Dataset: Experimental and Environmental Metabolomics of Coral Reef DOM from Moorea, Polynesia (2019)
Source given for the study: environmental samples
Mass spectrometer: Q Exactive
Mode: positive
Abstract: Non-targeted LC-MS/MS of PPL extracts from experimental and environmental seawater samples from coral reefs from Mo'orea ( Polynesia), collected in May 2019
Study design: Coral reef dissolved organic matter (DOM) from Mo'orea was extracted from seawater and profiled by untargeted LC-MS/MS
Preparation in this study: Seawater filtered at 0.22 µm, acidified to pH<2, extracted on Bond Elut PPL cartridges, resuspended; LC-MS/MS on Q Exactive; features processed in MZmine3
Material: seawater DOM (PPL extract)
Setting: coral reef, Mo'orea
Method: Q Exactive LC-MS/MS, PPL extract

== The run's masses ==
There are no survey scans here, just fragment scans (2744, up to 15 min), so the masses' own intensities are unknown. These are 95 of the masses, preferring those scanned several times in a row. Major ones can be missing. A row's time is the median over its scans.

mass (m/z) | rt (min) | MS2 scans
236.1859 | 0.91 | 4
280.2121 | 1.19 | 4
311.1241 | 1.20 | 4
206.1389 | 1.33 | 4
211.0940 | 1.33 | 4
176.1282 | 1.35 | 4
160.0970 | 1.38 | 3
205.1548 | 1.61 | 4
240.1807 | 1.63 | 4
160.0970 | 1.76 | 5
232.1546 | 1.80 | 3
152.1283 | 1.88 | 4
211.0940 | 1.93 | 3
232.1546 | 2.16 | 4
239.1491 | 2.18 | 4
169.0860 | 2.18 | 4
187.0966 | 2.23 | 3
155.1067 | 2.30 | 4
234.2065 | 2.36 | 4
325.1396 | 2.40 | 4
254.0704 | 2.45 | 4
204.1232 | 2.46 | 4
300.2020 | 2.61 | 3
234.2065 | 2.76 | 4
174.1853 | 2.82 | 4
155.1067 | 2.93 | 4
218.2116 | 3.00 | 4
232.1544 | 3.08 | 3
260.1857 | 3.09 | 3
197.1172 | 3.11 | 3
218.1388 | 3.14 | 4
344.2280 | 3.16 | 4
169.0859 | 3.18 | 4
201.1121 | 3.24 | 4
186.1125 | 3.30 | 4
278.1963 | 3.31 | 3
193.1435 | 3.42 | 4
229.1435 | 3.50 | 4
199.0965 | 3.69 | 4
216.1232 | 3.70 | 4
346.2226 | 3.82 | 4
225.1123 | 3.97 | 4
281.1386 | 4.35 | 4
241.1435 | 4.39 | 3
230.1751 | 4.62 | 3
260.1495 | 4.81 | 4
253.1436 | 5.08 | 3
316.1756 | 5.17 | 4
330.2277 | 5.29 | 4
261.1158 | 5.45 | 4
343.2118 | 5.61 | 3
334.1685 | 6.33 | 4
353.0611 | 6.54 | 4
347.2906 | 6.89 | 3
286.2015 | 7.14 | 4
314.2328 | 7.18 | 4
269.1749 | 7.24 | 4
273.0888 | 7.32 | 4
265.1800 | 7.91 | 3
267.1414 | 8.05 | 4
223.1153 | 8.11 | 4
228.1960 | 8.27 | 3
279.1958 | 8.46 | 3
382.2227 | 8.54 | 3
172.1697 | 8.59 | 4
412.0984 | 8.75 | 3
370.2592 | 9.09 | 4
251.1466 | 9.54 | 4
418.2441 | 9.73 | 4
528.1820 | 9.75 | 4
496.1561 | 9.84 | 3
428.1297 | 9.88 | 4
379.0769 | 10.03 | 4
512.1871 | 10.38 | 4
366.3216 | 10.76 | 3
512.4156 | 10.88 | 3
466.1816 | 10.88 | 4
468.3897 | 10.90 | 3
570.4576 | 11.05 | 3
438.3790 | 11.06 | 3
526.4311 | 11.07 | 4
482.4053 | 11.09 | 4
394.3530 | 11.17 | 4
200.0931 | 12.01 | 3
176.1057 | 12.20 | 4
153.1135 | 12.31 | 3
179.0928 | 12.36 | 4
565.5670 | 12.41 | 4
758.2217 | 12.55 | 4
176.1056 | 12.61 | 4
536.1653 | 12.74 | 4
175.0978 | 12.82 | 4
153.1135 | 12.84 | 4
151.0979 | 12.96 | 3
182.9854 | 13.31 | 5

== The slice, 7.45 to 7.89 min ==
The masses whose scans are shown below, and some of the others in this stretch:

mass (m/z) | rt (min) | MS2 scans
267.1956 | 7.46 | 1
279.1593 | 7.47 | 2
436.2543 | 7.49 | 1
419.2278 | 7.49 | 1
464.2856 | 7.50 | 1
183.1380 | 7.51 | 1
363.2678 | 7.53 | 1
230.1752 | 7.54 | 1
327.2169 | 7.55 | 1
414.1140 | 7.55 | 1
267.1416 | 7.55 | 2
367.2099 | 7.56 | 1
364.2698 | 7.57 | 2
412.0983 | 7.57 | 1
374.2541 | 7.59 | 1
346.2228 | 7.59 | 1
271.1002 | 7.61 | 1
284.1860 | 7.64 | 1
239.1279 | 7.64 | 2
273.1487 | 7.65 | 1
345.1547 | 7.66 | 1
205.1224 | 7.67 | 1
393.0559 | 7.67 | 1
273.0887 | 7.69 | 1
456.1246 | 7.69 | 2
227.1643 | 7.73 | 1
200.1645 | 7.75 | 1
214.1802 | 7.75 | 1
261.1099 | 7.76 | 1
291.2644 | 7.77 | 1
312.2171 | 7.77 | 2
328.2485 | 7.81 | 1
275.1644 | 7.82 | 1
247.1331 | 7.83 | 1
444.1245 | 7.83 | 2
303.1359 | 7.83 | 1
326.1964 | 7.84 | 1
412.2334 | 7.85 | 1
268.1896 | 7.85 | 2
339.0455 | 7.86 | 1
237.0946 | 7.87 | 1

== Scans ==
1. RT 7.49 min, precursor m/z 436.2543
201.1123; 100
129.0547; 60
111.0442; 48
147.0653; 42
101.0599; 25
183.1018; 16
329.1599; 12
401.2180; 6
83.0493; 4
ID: [M+NH4]+ of C20H34O9; best candidate, uncertain: (AA-BD)2 linear, O=C(O)CCCCC(=O)OCCCCOC(=O)CCCCC(=O)OCCCCO. Estimated probability 0.63. Class: Hydroxy acids and derivatives.
Candidates for C20H34O9 [M+NH4]+, with the chance of each: (AA-BD)2 linear, O=C(O)CCCCC(=O)OCCCCOC(=O)CCCCC(=O)OCCCCO (0.63); none of these (0.37)
Annotated peaks: m/z 401.2180 C20H33O8+ (loss of H2O + NH3); m/z 201.1123 C10H17O4+; m/z 183.1018 C10H15O3+; m/z 147.0653 C6H11O4+; m/z 129.0547 C6H9O3+; m/z 111.0442 C6H7O2+; m/z 101.0599 C5H9O2+; m/z 83.0493 C5H7O+

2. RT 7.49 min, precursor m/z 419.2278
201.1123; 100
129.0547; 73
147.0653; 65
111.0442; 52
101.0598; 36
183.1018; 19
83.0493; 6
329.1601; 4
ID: Comes out with scan 1, and the two masses fit one molecule, C20H34O9, as [M+NH4]+ there and [M+H]+ here. Level 3: C20H34O9 | [M+H]+ | (AA-BD)2 linear or isomer | O=C(O)CCCCC(=O)OCCCCOC(=O)CCCCC(=O)OCCCCO.
Annotated peaks: m/z 329.1601 C16H25O7+ (loss of C4H10O2); m/z 201.1123 C10H17O4+; m/z 183.1018 C10H15O3+; m/z 147.0653 C6H11O4+; m/z 129.0547 C6H9O3+; m/z 111.0442 C6H7O2+; m/z 101.0598 C5H9O2+; m/z 83.0493 C5H7O+

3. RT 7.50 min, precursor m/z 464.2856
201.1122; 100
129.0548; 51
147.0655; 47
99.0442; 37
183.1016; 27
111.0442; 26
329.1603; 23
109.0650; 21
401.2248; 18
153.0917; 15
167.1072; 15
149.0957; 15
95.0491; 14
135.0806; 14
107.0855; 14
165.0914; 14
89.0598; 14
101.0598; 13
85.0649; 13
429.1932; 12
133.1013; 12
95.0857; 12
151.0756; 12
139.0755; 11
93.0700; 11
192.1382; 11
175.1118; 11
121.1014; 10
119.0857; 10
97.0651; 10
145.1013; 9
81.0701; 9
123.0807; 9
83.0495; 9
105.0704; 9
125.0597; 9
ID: Ion C22H42NO9+, likely [M+NH4]+ of C22H38O9; structure open. Estimated probability 0.83.
Annotated peaks: m/z 201.1122 C10H17O4+; m/z 192.1382 C12H18NO+; m/z 183.1016 C10H15O3+; m/z 175.1118 C12H15O+; m/z 167.1072 C10H15O2+; m/z 165.0914 C10H13O2+; m/z 153.0917 C9H13O2+; m/z 151.0756 C9H11O2+; m/z 147.0655 C6H11O4+; m/z 145.1013 C11H13+; m/z 139.0755 C8H11O2+; m/z 129.0548 C6H9O3+; m/z 125.0597 C7H9O2+; m/z 119.0857 C9H11+; m/z 111.0442 C6H7O2+; m/z 109.0650 C7H9O+; m/z 107.0855 C8H11+; m/z 105.0704 C8H9+; m/z 101.0598 C5H9O2+; m/z 99.0442 C5H7O2+; m/z 97.0651 C6H9O+; m/z 95.0857 C7H11+; m/z 95.0491 C6H7O+; m/z 93.0700 C7H9+; m/z 89.0598 C4H9O2+; m/z 85.0649 C5H9O+; m/z 83.0495 C5H7O+; m/z 81.0701 C6H9+

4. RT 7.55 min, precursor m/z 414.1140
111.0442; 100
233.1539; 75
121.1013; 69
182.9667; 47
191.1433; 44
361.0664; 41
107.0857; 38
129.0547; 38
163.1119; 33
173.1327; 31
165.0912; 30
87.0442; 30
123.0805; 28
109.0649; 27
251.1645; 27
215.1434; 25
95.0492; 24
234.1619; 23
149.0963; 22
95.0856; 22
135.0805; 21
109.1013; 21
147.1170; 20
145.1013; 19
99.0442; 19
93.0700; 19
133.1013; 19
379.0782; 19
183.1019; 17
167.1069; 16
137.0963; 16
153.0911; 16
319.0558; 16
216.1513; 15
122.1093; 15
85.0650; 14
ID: Ranked ion formulas (unconfirmed): C19H25ClNO5S+ 0.12. Losses from the precursor: H2O + NH3 to 379.0782. By mass alone: 173.1327 C13H17+, 167.1069 C10H15O2+, 165.0912 C10H13O2+, 163.1119 C11H15O+, 153.0911 C9H13O2+, 147.1170 C11H15+, 145.1013 C11H13+, 137.0963 C9H13O+, 129.0547 C6H9O3+, 111.0442 C6H7O2+, 109.1013 C8H13+, 109.0649 C7H9O+, 107.0857 C8H11+, 99.0442 C5H7O2+, 95.0856 C7H11+, 95.0492 C6H7O+, 93.0700 C7H9+, 87.0442 C4H7O2+, 85.0650 C5H9O+.

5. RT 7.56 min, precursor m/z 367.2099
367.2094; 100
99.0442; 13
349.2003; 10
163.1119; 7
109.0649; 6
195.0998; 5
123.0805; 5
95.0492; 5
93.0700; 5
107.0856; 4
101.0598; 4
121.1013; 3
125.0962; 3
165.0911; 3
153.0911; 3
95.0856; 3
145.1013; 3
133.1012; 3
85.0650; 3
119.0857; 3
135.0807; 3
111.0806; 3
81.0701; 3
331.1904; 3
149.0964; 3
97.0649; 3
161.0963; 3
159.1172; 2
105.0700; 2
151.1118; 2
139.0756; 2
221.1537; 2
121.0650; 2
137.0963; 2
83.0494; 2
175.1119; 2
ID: Tentative composition C18H32NaO6+. Estimated probability 0.77.
Annotated peaks: m/z 367.2094 C18H32NaO6+ (precursor); m/z 221.1537 C14H21O2+; m/z 195.0998 C9H16NaO3+ (loss of C9H16O3); m/z 175.1119 C12H15O+; m/z 165.0911 C10H13O2+; m/z 163.1119 C11H15O+; m/z 161.0963 C11H13O+; m/z 159.1172 C12H15+; m/z 153.0911 C9H13O2+; m/z 151.1118 C10H15O+; m/z 145.1013 C11H13+; m/z 139.0756 C8H11O2+; m/z 137.0963 C9H13O+; m/z 125.0962 C8H13O+; m/z 121.0650 C8H9O+; m/z 119.0857 C9H11+; m/z 111.0806 C7H11O+; m/z 109.0649 C7H9O+; m/z 107.0856 C8H11+; m/z 105.0700 C8H9+; m/z 101.0598 C5H9O2+; m/z 99.0442 C5H7O2+; m/z 97.0649 C6H9O+; m/z 95.0856 C7H11+; m/z 95.0492 C6H7O+; m/z 93.0700 C7H9+; m/z 85.0650 C5H9O+; m/z 83.0494 C5H7O+; m/z 81.0701 C6H9+

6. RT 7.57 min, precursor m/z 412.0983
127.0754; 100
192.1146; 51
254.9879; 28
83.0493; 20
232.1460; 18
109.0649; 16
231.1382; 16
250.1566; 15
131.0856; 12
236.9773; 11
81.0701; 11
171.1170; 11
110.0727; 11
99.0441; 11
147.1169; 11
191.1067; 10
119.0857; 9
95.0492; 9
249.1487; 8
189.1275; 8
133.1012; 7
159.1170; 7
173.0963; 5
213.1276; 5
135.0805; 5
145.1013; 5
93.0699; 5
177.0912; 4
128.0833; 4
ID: Ranked ion formulas (unconfirmed): C12H24NNaO11P+ 0.12; C19H23ClNO5S+ 0.10. By mass alone: 171.1170 C13H15+, 159.1170 C12H15+, 147.1169 C11H15+, 145.1013 C11H13+, 131.0856 C10H11+, 127.0754 C7H11O2+, 119.0857 C9H11+, 109.0649 C7H9O+, 99.0441 C5H7O2+, 95.0492 C6H7O+, 83.0493 C5H7O+, 81.0701 C6H9+.

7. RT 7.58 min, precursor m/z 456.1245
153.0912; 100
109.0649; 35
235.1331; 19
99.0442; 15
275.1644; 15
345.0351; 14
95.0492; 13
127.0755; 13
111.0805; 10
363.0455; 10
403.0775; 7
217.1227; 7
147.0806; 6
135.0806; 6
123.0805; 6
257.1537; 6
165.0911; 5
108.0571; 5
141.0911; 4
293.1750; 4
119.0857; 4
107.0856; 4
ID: Ranked ion formulas (unconfirmed): C18H22N3O11+ 0.12. By mass alone: 165.0911 C10H13O2+, 153.0912 C9H13O2+, 127.0755 C7H11O2+, 111.0805 C7H11O+, 109.0649 C7H9O+, 99.0442 C5H7O2+, 95.0492 C6H7O+.

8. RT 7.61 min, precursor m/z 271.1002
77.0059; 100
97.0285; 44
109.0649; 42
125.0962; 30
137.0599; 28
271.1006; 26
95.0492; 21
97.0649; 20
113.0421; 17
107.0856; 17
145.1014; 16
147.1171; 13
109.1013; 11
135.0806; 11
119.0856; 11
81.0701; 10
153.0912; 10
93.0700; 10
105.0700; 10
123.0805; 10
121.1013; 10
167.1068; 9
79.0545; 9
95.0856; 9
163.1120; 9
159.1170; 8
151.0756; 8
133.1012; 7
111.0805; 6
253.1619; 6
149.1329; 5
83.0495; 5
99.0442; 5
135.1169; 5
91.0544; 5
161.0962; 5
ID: Ranked ion formulas (unconfirmed): C13H19O4S+ 0.87. The first would be C13H18O4S as [M+H]+. If C13H19O4S+: peaks explained: 167.1068 C10H15O2+, 163.1120 C11H15O+, 161.0962 C11H13O+, 159.1170 C12H15+, 153.0912 C9H13O2+, 151.0756 C9H11O2+, 149.1329 C11H17+, 147.1171 C11H15+, 145.1014 C11H13+, 137.0599 C8H9O2+, 135.1169 C10H15+, 125.0962 C8H13O+, 119.0856 C9H11+, 113.0421 C6H9S+, 111.0805 C7H11O+, 109.1013 C8H13+, 109.0649 C7H9O+, 107.0856 C8H11+, 105.0700 C8H9+, 99.0442 C5H7O2+, 97.0649 C6H9O+, 97.0285 C5H5O2+, 95.0856 C7H11+, 95.0492 C6H7O+, 93.0700 C7H9+, 91.0544 C7H7+, 83.0495 C5H7O+, 81.0701 C6H9+, 79.0545 C6H7+, 77.0059 C2H5OS+.

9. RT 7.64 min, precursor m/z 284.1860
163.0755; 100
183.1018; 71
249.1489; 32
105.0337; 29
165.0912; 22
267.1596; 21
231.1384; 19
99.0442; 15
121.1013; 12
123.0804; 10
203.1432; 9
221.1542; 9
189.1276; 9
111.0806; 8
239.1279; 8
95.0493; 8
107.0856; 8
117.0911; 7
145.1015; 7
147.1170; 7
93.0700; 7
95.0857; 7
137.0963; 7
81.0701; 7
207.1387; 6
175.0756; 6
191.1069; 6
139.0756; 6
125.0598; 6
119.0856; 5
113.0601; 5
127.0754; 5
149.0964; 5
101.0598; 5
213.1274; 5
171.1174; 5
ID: Ion C15H26NO4+, likely [M+NH4]+ of C15H22O4; structure open. Estimated probability 0.94.
Annotated peaks: m/z 267.1596 C15H23O4+ (loss of NH3); m/z 249.1489 C15H21O3+ (loss of H2O + NH3); m/z 239.1279 C13H19O4+ (loss of C2H7N); m/z 231.1384 C15H19O2+ (loss of 2 H2O + NH3); m/z 221.1542 C14H21O2+ (loss of CH5NO2); m/z 213.1274 C15H17O+; m/z 207.1387 C13H19O2+ (loss of C2H7NO2); m/z 203.1432 C14H19O+; m/z 191.1069 C12H15O2+; m/z 189.1276 C13H17O+; m/z 183.1018 C10H15O3+ (loss of C5H11NO); m/z 171.1174 C13H15+; m/z 165.0912 C10H13O2+ (loss of C5H13NO2); m/z 147.1170 C11H15+ (loss of C4H11NO4); m/z 145.1015 C11H13+; m/z 139.0756 C8H11O2+ (loss of C7H15NO2); m/z 137.0963 C9H13O+ (loss of C6H13NO3); m/z 127.0754 C7H11O2+ (loss of C8H15NO2); m/z 125.0598 C7H9O2+ (loss of C8H17NO2); m/z 119.0856 C9H11+ (loss of C6H15NO4); m/z 117.0911 C6H13O2+ (loss of C9H13NO2); m/z 113.0601 C6H9O2+ (loss of C9H17NO2); m/z 111.0806 C7H11O+ (loss of C8H15NO3); m/z 107.0856 C8H11+ (loss of C7H15NO4); m/z 105.0337 C7H5O+; m/z 101.0598 C5H9O2+ (loss of C10H17NO2); m/z 99.0442 C5H7O2+ (loss of C10H19NO2); m/z 95.0857 C7H11+ (loss of C8H15NO4); m/z 95.0493 C6H7O+ (loss of C9H19NO3); m/z 93.0700 C7H9+ (loss of C8H17NO4); m/z 81.0701 C6H9+

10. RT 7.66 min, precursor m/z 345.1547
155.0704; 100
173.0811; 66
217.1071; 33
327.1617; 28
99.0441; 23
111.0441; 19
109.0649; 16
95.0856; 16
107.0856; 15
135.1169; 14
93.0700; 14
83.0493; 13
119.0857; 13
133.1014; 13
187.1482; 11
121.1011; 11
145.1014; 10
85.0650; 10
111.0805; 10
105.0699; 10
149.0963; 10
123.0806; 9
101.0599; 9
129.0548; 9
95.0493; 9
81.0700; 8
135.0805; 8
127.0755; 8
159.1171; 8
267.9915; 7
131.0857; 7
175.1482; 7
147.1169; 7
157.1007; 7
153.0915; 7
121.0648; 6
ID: Possibly a dimer of the ion at 173.0811. Ranked ion formulas (unconfirmed): C16H25O8+ 0.85. The first would be C16H24O8 as [M+H]+. If C16H25O8+: fragment formulas: 217.1071 C10H17O5+, 187.1482 C14H19+, 175.1482 C13H19+, 173.0811 C8H13O4+, 159.1171 C12H15+, 157.1007 C12H13+, 155.0704 C8H11O3+, 153.0915 C9H13O2+, 147.1169 C11H15+, 145.1014 C11H13+, 135.1169 C10H15+, 131.0857 C10H11+, 129.0548 C6H9O3+, 127.0755 C7H11O2+, 121.0648 C8H9O+, 119.0857 C9H11+, 111.0805 C7H11O+, 111.0441 C6H7O2+, 109.0649 C7H9O+, 107.0856 C8H11+, 105.0699 C8H9+, 101.0599 C5H9O2+, 99.0441 C5H7O2+, 95.0856 C7H11+, 95.0493 C6H7O+, 93.0700 C7H9+, 85.0650 C5H9O+, 83.0493 C5H7O+, 81.0700 C6H9+.

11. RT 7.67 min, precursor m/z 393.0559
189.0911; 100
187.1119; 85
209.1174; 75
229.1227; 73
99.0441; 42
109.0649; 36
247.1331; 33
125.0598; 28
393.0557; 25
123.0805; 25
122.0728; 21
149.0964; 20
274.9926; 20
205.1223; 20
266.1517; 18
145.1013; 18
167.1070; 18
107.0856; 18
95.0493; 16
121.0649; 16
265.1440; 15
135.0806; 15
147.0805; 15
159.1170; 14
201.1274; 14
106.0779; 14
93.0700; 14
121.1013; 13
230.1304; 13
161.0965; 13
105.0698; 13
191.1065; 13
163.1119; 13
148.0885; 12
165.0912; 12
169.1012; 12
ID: Ranked ion formulas (unconfirmed): C16H18BrN4O3+ 0.15; C19H18ClO5S+ 0.13. By mass alone: 169.1012 C13H13+, 167.1070 C10H15O2+, 165.0912 C10H13O2+, 163.1119 C11H15O+, 159.1170 C12H15+, 145.1013 C11H13+, 125.0598 C7H9O2+, 121.0649 C8H9O+, 109.0649 C7H9O+, 107.0856 C8H11+, 105.0698 C8H9+, 99.0441 C5H7O2+, 95.0493 C6H7O+, 93.0700 C7H9+.

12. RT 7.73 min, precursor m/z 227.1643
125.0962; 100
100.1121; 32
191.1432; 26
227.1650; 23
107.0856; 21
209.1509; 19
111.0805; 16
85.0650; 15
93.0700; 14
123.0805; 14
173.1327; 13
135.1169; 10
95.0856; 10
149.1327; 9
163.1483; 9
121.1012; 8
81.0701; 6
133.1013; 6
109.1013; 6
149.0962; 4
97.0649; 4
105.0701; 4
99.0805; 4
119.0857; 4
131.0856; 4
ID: Ion C13H23O3+, likely [M+H]+ of C13H22O3; structure open. Estimated probability 0.85.
Annotated peaks: m/z 227.1650 C13H23O3+ (precursor); m/z 191.1432 C13H19O+ (loss of 2 H2O); m/z 173.1327 C13H17+ (loss of 3 H2O); m/z 163.1483 C12H19+ (loss of CH2O2 + H2O); m/z 149.1327 C11H17+ (loss of C2H6O3); m/z 135.1169 C10H15+ (loss of C3H8O3); m/z 131.0856 C10H11+; m/z 125.0962 C8H13O+ (loss of C5H10O2); m/z 119.0857 C9H11+; m/z 111.0805 C7H11O+ (loss of C6H12O2); m/z 109.1013 C8H13+ (loss of C5H10O3); m/z 107.0856 C8H11+ (loss of C5H12O3); m/z 105.0701 C8H9+; m/z 99.0805 C6H11O+ (loss of C7H12O2); m/z 97.0649 C6H9O+ (loss of C7H14O2); m/z 95.0856 C7H11+ (loss of C6H12O3); m/z 93.0700 C7H9+ (loss of C6H14O3); m/z 85.0650 C5H9O+ (loss of C8H14O2); m/z 81.0701 C6H9+ (loss of C7H14O3)

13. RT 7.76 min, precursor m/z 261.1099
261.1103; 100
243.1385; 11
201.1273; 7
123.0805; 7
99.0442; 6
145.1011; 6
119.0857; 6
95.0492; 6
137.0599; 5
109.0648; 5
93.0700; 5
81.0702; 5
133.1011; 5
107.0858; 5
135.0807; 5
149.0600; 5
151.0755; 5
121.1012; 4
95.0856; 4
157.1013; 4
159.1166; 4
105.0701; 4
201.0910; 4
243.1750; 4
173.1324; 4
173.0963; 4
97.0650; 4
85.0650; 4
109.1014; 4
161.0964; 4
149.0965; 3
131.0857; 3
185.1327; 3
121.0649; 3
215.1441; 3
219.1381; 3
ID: Ion C13H18NaO4+, likely [M+Na]+ of C13H18O4; structure open. A better scan would help confirm this. Estimated probability 0.83.
Annotated peaks: m/z 261.1103 C13H18NaO4+ (precursor); m/z 201.0910 C13H13O2+; m/z 173.0963 C12H13O+; m/z 161.0964 C11H13O+ (loss of C2H5NaO3); m/z 159.1166 C12H15+ (loss of CH3NaO4); m/z 157.1013 C12H13+; m/z 151.0755 C9H11O2+ (loss of C4H7NaO2); m/z 149.0600 C9H9O2+ (loss of C4H9NaO2); m/z 145.1011 C11H13+ (loss of C2H5NaO4); m/z 137.0599 C8H9O2+ (loss of C5H9NaO2); m/z 131.0857 C10H11+ (loss of C3H7NaO4); m/z 121.0649 C8H9O+ (loss of C5H9NaO3); m/z 119.0857 C9H11+ (loss of C4H7NaO4); m/z 109.1014 C8H13+ (loss of C5H5NaO4); m/z 109.0648 C7H9O+ (loss of C6H9NaO3); m/z 107.0858 C8H11+ (loss of C5H7NaO4); m/z 105.0701 C8H9+ (loss of C5H9NaO4); m/z 99.0442 C5H7O2+ (loss of C8H11NaO2); m/z 97.0650 C6H9O+ (loss of C7H9NaO3); m/z 95.0856 C7H11+ (loss of C6H7NaO4); m/z 95.0492 C6H7O+ (loss of C7H11NaO3); m/z 93.0700 C7H9+ (loss of C6H9NaO4); m/z 85.0650 C5H9O+ (loss of C8H9NaO3); m/z 81.0702 C6H9+ (loss of C7H9NaO4)

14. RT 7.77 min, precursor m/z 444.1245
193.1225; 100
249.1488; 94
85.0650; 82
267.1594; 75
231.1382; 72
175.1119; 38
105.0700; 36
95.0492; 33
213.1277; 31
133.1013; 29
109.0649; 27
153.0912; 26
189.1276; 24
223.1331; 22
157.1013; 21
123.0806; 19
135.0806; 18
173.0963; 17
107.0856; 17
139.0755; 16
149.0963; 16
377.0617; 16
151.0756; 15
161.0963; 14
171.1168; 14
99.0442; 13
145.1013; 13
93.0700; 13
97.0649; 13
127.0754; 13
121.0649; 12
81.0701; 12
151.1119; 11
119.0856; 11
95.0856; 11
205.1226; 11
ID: Ranked ion formulas (unconfirmed): C17H22N3O11+ 0.14. By mass alone: 171.1168 C13H15+, 157.1013 C12H13+, 153.0912 C9H13O2+, 151.1119 C10H15O+, 151.0756 C9H11O2+, 145.1013 C11H13+, 139.0755 C8H11O2+, 127.0754 C7H11O2+, 121.0649 C8H9O+, 119.0856 C9H11+, 109.0649 C7H9O+, 107.0856 C8H11+, 105.0700 C8H9+, 99.0442 C5H7O2+, 97.0649 C6H9O+, 95.0856 C7H11+, 95.0492 C6H7O+, 93.0700 C7H9+, 85.0650 C5H9O+, 81.0701 C6H9+.

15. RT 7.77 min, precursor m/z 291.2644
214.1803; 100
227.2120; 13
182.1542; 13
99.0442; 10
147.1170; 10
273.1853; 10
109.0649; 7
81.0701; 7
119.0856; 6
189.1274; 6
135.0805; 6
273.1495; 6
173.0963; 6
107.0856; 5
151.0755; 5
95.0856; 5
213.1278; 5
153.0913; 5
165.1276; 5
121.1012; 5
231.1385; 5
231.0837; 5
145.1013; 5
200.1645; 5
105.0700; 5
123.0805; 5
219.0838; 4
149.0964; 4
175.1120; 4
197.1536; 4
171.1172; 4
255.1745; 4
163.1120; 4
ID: Ranked ion formulas (unconfirmed): C15H35N2O3+ 0.09. By mass alone: 81.0701 C6H9+.

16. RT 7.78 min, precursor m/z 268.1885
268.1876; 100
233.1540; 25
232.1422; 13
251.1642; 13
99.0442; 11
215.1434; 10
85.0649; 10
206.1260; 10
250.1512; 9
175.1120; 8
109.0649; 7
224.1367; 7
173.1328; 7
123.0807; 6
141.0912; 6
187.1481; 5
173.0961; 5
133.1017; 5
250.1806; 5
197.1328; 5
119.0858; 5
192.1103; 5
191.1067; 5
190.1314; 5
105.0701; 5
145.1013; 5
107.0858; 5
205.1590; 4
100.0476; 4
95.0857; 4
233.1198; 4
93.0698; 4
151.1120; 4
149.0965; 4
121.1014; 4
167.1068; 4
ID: Tentative composition C13H27NNaO3+. Another ion of the same compound would help confirm this.

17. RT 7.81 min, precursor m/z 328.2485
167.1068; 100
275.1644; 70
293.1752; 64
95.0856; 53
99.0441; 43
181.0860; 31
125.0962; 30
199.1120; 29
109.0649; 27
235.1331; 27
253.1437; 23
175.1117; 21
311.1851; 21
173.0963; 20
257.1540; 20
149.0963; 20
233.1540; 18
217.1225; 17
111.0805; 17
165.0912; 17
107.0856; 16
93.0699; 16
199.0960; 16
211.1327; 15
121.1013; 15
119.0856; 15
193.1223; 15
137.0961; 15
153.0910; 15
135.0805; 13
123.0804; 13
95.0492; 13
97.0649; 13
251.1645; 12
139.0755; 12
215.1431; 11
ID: Tentative composition C18H34NO4+. Estimated probability 0.82.
Annotated peaks: m/z 251.1645 C15H23O3+; m/z 233.1540 C15H21O2+; m/z 215.1431 C15H19O+; m/z 211.1327 C12H19O3+ (loss of C6H15NO); m/z 199.0960 C10H15O4+ (loss of C8H19N); m/z 175.1117 C12H15O+; m/z 173.0963 C12H13O+; m/z 167.1068 C10H15O2+ (loss of C8H19NO2); m/z 165.0912 C10H13O2+; m/z 153.0910 C9H13O2+ (loss of C9H21NO2); m/z 139.0755 C8H11O2+ (loss of C10H23NO2); m/z 137.0961 C9H13O+ (loss of C9H21NO3); m/z 125.0962 C8H13O+; m/z 119.0856 C9H11+; m/z 111.0805 C7H11O+; m/z 109.0649 C7H9O+; m/z 107.0856 C8H11+; m/z 99.0441 C5H7O2+; m/z 97.0649 C6H9O+; m/z 95.0856 C7H11+; m/z 95.0492 C6H7O+; m/z 93.0699 C7H9+

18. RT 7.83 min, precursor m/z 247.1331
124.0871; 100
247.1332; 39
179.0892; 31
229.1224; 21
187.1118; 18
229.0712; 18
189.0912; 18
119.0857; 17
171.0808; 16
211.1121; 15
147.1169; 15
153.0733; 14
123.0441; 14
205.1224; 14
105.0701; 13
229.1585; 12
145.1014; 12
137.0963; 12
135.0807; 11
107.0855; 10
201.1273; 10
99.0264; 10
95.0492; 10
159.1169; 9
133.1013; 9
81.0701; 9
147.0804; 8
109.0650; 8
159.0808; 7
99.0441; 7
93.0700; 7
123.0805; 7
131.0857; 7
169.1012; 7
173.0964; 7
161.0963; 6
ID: Composition C15H19O3+; not identified further. Estimated probability 0.99.
Candidates for C15H18O3 [M+H]+, with the chance of each: Aromaticin, C=C1C(=O)OC2CC(C)C3C=CC(=O)C3(C)CC12 (0.23); Arglabin, C=C1C(=O)OC2C1CCC1(C)OC13CC=C(C)C23 (0.04); Ambrosin, C=C1C(=O)OC2C1CCC(C)C1C=CC(=O)C12C (0.04); none of these (0.69)
Annotated peaks: m/z 247.1332 C15H19O3+ (precursor); m/z 229.1224 C15H17O2+ (loss of H2O); m/z 211.1121 C15H15O+ (loss of 2 H2O); m/z 205.1224 C13H17O2+ (loss of C2H2O); m/z 201.1273 C14H17O+ (loss of CH2O2); m/z 189.0912 C12H13O2+ (loss of C3H6O); m/z 187.1118 C13H15O+ (loss of C2H4O2); m/z 173.0964 C12H13O+ (loss of C3H6O2); m/z 171.0808 C12H11O+ (loss of C3H8O2); m/z 169.1012 C13H13+ (loss of C2H6O3); m/z 161.0963 C11H13O+ (loss of C4H6O2); m/z 159.1169 C12H15+ (loss of C3H4O3); m/z 159.0808 C11H11O+ (loss of C4H8O2); m/z 147.1169 C11H15+ (loss of C4H4O3); m/z 147.0804 C10H11O+ (loss of C5H8O2); m/z 145.1014 C11H13+ (loss of C4H6O3); m/z 137.0963 C9H13O+ (loss of C6H6O2); m/z 131.0857 C10H11+ (loss of C5H8O3); m/z 123.0441 C7H7O2+ (loss of C8H12O); m/z 119.0857 C9H11+ (loss of C6H8O3); m/z 109.0650 C7H9O+ (loss of C8H10O2); m/z 107.0855 C8H11+ (loss of C7H8O3); m/z 105.0701 C8H9+ (loss of C7H10O3); m/z 99.0441 C5H7O2+ (loss of C10H12O); m/z 95.0492 C6H7O+ (loss of C9H12O2); m/z 93.0700 C7H9+ (loss of C8H10O3); m/z 81.0701 C6H9+ (loss of C9H10O3)

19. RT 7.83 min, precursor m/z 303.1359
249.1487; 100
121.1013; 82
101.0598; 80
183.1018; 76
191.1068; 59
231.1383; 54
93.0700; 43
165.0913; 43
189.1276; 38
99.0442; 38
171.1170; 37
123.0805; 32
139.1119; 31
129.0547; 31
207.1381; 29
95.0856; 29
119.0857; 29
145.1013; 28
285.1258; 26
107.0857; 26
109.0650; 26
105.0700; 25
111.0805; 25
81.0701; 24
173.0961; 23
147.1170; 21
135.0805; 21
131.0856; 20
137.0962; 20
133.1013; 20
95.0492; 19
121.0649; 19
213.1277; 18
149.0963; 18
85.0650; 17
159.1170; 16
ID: Tentative composition C16H24KO3+. Another ion of the same compound would help confirm this. Estimated probability 0.67.
Annotated peaks: m/z 285.1258 C16H22KO2+ (loss of H2O); m/z 249.1487 C15H21O3+ (loss of CH3K); m/z 231.1383 C15H19O2+; m/z 213.1277 C15H17O+; m/z 207.1381 C13H19O2+ (loss of C3H5KO); m/z 191.1068 C12H15O2+ (loss of C4H9KO); m/z 189.1276 C13H17O+ (loss of C3H7KO2); m/z 183.1018 C10H15O3+ (loss of C6H9K); m/z 173.0961 C12H13O+; m/z 171.1170 C13H15+; m/z 165.0913 C10H13O2+ (loss of C6H11KO); m/z 159.1170 C12H15+ (loss of C4H9KO3); m/z 147.1170 C11H15+ (loss of C5H9KO3); m/z 145.1013 C11H13+ (loss of C5H11KO3); m/z 139.1119 C9H15O+ (loss of C7H9KO2); m/z 137.0962 C9H13O+ (loss of C7H11KO2); m/z 131.0856 C10H11+ (loss of C6H13KO3); m/z 129.0547 C6H9O3+ (loss of C10H15K); m/z 121.0649 C8H9O+ (loss of C8H15KO2); m/z 119.0857 C9H11+ (loss of C7H13KO3); m/z 111.0805 C7H11O+ (loss of C9H13KO2); m/z 109.0650 C7H9O+ (loss of C9H15KO2); m/z 107.0857 C8H11+ (loss of C8H13KO3); m/z 105.0700 C8H9+ (loss of C8H15KO3); m/z 101.0598 C5H9O2+; m/z 99.0442 C5H7O2+; m/z 95.0856 C7H11+; m/z 95.0492 C6H7O+; m/z 93.0700 C7H9+; m/z 85.0650 C5H9O+; m/z 81.0701 C6H9+

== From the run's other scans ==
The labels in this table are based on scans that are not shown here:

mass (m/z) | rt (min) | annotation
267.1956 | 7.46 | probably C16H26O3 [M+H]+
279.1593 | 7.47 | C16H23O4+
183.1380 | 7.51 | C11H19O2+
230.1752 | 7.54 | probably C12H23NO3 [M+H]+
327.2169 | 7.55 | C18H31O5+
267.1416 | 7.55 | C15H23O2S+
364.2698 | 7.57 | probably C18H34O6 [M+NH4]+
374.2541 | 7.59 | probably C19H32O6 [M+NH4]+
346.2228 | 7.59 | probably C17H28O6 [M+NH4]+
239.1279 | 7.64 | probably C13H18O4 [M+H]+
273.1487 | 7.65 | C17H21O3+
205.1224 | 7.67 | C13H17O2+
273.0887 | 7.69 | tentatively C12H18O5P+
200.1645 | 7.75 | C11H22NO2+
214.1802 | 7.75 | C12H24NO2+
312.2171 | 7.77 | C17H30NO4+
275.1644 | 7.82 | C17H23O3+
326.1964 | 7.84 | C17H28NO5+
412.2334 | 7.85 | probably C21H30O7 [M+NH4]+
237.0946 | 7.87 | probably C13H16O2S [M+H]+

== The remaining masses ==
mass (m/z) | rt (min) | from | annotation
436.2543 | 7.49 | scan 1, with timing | probably [M+NH4]+ of the molecule that gives 419.2278 (tentatively (AA-BD)2 linear or an isomer), usually a lab contaminant
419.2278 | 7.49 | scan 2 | tentatively (AA-BD)2 linear or an isomer, C20H34O9 [M+H]+, usually a lab contaminant
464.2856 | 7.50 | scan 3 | probably C22H38O9 [M+NH4]+
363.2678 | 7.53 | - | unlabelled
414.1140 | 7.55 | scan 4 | unlabelled
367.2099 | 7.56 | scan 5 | tentatively C18H32NaO6+
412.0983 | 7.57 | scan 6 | unlabelled
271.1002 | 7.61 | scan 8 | unlabelled
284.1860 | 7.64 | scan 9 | probably C15H22O4 [M+NH4]+
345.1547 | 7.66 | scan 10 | unlabelled
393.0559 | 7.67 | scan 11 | unlabelled
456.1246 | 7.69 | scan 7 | unlabelled
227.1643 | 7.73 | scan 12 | probably C13H22O3 [M+H]+
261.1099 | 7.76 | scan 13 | probably C13H18O4 [M+Na]+
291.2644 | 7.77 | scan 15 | unlabelled
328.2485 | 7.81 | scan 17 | tentatively C18H34NO4+
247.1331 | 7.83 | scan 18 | C15H19O3+
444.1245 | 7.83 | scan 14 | unlabelled
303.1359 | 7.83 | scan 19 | tentatively C16H24KO3+
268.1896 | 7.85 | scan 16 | tentatively C13H27NNaO3+
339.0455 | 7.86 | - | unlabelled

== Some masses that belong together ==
- At 7.49 min, 2 masses probably come from one molecule, tentatively (AA-BD)2 linear or an isomer (C20H34O9), usually a lab contaminant: 419.2278 [M+H]+ and 436.2543 [M+NH4]+.